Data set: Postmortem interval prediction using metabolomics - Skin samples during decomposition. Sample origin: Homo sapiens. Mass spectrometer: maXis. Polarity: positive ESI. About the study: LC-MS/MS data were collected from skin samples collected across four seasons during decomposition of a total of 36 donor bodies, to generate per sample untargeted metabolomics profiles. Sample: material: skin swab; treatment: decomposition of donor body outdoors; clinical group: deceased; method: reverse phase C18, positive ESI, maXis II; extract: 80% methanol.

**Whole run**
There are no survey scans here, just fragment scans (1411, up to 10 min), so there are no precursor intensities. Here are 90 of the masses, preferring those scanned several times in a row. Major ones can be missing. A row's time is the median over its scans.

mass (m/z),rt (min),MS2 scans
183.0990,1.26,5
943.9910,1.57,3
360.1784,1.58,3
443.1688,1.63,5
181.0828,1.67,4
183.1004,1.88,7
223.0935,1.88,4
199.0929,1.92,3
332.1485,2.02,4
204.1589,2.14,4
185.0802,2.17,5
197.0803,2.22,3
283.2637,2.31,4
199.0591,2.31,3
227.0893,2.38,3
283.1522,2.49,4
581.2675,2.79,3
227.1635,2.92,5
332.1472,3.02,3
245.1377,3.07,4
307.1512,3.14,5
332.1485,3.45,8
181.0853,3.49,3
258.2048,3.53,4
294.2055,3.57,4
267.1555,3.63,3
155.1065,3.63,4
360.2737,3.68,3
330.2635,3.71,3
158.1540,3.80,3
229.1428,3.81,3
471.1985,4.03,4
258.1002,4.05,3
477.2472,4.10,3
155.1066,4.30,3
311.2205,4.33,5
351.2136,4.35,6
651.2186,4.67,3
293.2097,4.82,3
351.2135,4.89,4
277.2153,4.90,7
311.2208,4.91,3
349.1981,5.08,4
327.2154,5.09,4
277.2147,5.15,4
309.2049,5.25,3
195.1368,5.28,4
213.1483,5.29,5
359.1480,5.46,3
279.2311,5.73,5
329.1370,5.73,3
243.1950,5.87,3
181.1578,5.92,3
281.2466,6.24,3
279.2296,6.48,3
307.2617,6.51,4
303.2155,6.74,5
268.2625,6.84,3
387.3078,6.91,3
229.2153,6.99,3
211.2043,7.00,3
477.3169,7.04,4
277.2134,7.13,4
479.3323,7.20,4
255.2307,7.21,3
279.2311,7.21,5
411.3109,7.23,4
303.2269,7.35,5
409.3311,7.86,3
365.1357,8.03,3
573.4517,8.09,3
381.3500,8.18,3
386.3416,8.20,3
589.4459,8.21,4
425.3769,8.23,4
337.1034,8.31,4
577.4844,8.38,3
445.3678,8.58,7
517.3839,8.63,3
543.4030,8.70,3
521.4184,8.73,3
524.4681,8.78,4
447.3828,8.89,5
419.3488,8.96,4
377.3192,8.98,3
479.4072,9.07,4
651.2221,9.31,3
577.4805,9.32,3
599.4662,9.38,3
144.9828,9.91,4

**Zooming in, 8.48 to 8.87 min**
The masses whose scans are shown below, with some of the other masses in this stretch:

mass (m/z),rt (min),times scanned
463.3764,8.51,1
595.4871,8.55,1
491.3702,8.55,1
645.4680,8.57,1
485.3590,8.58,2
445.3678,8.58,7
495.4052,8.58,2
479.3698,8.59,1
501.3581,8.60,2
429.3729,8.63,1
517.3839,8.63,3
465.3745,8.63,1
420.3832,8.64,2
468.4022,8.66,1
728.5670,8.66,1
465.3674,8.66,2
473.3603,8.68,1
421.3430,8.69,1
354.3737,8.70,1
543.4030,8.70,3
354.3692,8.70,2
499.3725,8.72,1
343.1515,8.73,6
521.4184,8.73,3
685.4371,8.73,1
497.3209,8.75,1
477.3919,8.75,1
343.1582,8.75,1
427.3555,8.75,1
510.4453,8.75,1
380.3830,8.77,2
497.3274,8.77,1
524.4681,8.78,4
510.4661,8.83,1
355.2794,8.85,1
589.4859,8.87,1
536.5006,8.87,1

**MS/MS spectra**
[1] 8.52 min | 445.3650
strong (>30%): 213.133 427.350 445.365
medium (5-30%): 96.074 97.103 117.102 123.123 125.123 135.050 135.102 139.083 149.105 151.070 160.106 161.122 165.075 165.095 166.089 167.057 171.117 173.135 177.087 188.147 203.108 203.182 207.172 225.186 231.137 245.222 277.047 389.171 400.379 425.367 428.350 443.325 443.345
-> Tentative composition C29H49O3+. Some main peaks are unassigned, so the spectrum may be mixed.

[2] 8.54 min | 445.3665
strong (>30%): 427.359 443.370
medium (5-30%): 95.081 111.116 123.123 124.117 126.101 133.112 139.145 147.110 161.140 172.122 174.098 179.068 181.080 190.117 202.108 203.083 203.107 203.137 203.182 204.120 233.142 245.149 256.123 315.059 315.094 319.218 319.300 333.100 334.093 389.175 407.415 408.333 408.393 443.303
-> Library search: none. No formula scored well. Mass differences fit H2O to 427.359. Small ions: 161.140 C6H17N4O+, 111.116 C8H15+.

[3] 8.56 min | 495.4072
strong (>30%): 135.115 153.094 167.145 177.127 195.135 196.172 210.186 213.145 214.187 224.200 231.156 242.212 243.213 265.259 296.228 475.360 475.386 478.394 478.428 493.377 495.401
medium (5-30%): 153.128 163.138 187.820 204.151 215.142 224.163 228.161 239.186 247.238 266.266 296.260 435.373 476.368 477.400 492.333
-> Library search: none. No formula scored well. Mass differences fit H2O to 477.400. Small ions: 167.145 C11H19O+.

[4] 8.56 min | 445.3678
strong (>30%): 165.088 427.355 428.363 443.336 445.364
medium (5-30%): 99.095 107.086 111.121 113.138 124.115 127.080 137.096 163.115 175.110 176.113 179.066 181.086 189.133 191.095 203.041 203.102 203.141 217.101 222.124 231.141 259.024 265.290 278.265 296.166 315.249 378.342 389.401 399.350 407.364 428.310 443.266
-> Tentative composition C29H49O3+.

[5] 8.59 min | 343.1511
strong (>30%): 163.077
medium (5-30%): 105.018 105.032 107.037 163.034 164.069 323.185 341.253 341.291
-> [M+H]+ of C20H22O5; best candidate, uncertain: Di(propylene glycol) dibenzoate, CC(COCC(C)OC(=O)c1ccccc1)OC(=O)c1ccccc1. A better scan would help confirm this.
Peak formulas, by exact mass: 105.018 C3H5O4+; 105.032 C7H5O+; 163.077 C10H11O2+
Chance of each structure for C20H22O5 [M+H]+: Di(propylene glycol) dibenzoate, CC(COCC(C)OC(=O)c1ccccc1)OC(=O)c1ccccc1 69%; 2-(2-benzoyloxypropoxy)propyl benzoate, CC(COC(=O)c1ccccc1)OCC(C)OC(=O)c1ccccc1 5%; something else 26%

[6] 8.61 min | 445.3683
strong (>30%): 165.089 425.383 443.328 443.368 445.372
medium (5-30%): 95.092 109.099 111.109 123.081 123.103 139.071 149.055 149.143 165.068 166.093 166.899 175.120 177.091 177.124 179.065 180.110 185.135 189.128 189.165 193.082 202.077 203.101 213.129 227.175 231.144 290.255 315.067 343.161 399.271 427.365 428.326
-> Tentative composition C29H49O3+. A better scan would help confirm this. Some main peaks are unassigned, so the spectrum may be mixed.

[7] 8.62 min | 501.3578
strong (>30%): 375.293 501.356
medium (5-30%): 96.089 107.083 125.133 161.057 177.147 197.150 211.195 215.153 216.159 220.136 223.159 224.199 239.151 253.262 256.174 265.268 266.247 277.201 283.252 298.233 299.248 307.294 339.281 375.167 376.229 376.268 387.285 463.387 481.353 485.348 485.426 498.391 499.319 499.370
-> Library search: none. No formula scored well. Mass differences fit HF to 481.353. Small ions: 125.133 C9H17+.

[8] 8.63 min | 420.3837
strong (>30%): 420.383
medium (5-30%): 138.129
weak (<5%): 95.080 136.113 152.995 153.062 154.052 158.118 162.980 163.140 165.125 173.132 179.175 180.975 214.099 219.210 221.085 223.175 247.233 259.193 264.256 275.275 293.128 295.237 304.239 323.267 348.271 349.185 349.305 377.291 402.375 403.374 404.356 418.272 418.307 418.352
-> Tentative composition C27H50NO2+.
Peak formulas, by exact mass: 136.113 C9H14N+; 138.129 C9H16N+; 158.118 C8H16NO2+; 173.132 C13H17+; 219.210 C16H27+; 275.275 C20H35+; 402.375 C27H48NO+; 404.356 C26H46NO2+; 420.383 precursor

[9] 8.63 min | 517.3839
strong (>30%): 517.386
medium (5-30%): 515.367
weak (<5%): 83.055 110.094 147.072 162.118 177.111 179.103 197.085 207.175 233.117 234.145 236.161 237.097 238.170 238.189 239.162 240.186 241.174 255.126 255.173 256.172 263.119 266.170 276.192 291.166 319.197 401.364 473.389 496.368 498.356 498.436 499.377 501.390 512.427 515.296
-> Tentative composition C30H54NaO5+. A better scan would help confirm this.

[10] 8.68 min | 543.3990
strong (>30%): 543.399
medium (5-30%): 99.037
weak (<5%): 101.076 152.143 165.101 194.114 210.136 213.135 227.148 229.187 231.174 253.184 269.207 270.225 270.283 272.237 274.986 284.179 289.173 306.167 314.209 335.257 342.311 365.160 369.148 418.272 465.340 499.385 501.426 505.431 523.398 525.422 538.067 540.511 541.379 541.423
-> Tentative composition C32H56NaO5+. Another ion of the same compound would help confirm this.

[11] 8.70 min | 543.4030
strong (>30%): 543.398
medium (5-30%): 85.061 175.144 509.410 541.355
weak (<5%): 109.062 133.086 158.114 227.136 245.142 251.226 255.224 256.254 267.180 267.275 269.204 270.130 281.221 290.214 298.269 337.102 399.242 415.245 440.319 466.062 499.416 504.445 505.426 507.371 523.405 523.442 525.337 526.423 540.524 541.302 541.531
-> Tentative composition C32H56NaO5+. Another ion of the same compound would help confirm this.

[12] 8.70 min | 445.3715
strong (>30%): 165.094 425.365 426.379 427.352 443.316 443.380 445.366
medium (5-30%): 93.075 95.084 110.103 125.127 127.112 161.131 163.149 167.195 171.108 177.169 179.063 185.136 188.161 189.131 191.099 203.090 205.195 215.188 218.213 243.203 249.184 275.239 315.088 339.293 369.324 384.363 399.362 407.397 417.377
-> Tentative composition C29H49O3+. A better scan would help confirm this. Some main peaks are unassigned, so the spectrum may be mixed.

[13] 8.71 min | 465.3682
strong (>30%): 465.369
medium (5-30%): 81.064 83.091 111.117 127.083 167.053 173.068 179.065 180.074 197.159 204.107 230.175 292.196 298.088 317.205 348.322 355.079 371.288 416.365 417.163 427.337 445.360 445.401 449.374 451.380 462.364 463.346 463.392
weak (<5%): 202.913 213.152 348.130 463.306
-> Tentative composition C30H50NaO2+. Another ion of the same compound would help confirm this. Some main peaks are unassigned, so the spectrum may be mixed.

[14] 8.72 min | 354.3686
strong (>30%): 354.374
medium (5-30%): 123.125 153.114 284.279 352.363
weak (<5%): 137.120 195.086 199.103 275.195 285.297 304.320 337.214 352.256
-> Tentative composition C23H48NO+. A better scan would help confirm this.

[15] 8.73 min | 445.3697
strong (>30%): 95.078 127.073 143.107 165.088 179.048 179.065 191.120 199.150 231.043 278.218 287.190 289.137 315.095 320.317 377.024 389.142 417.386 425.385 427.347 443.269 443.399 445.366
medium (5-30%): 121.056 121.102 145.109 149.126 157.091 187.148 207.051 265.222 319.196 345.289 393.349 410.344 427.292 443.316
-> Tentative composition C29H49O3+. A better scan would help confirm this. Some main peaks are unassigned, so the spectrum may be mixed.

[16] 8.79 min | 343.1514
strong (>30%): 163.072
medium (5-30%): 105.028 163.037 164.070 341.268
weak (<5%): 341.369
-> Tentative composition C20H23O5+. A better scan would help confirm this. Some main peaks are unassigned, so the spectrum may be mixed.

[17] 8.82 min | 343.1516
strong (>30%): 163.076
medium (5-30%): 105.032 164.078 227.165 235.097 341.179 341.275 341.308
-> [M+H]+ of C20H22O5; best candidate, uncertain: Di(propylene glycol) dibenzoate, CC(COCC(C)OC(=O)c1ccccc1)OC(=O)c1ccccc1. A better scan would help confirm this.
Peak formulas, by exact mass: 105.032 C7H5O+; 163.076 C10H11O2+; 235.097 C13H15O4+
Chance of each structure for C20H22O5 [M+H]+: Di(propylene glycol) dibenzoate, CC(COCC(C)OC(=O)c1ccccc1)OC(=O)c1ccccc1 65%; 2-(2-benzoyloxypropoxy)propyl benzoate, CC(COC(=O)c1ccccc1)OCC(C)OC(=O)c1ccccc1 9%; 3-(3-benzoyloxypropoxy)propyl benzoate, O=C(OCCCOCCCOC(=O)c1ccccc1)c1ccccc1 8%; something else 18%

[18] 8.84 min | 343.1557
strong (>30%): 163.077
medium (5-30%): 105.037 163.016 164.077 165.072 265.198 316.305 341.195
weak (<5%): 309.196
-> [M+H]+ of C20H22O5; best candidate, uncertain: Di(propylene glycol) dibenzoate, CC(COCC(C)OC(=O)c1ccccc1)OC(=O)c1ccccc1. A better scan would help confirm this.
Peak formulas, by exact mass: 163.077 C10H11O2+
Chance of each structure for C20H22O5 [M+H]+: Di(propylene glycol) dibenzoate, CC(COCC(C)OC(=O)c1ccccc1)OC(=O)c1ccccc1 65%; 2-(2-benzoyloxypropoxy)propyl benzoate, CC(COC(=O)c1ccccc1)OCC(C)OC(=O)c1ccccc1 9%; 3-(3-benzoyloxypropoxy)propyl benzoate, O=C(OCCCOCCCOC(=O)c1ccccc1)c1ccccc1 8%; something else 18%

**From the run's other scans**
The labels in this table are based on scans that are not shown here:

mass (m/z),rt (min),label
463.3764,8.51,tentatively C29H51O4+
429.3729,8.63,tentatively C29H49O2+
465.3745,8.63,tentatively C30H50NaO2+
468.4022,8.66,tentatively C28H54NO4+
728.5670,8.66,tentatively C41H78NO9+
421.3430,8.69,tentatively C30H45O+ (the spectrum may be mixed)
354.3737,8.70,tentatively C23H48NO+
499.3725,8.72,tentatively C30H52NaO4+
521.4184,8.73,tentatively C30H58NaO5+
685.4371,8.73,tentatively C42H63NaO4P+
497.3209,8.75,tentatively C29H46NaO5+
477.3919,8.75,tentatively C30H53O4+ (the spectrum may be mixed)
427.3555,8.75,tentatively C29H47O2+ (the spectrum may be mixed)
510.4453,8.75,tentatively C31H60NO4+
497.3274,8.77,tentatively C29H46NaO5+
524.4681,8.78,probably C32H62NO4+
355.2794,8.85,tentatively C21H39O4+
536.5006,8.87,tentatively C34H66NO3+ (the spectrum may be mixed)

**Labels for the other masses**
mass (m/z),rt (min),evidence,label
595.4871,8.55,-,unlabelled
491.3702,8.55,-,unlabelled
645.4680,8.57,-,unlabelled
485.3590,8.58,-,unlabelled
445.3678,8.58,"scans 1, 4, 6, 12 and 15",tentatively C29H49O3+ (the spectrum may be mixed)
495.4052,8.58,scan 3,unlabelled
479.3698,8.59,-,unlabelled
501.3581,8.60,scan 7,unlabelled
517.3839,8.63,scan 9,tentatively C30H54NaO5+
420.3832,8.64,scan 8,tentatively C27H50NO2+
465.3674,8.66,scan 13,tentatively C30H50NaO2+ (the spectrum may be mixed)
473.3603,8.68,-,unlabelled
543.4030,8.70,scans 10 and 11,tentatively C32H56NaO5+
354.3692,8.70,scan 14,tentatively C23H48NO+
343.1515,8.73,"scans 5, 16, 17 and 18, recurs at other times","tentatively Di(propylene glycol) dibenzoate, C20H22O5 [M+H]+, usually a lab contaminant (perhaps background, or a peak's tail)"
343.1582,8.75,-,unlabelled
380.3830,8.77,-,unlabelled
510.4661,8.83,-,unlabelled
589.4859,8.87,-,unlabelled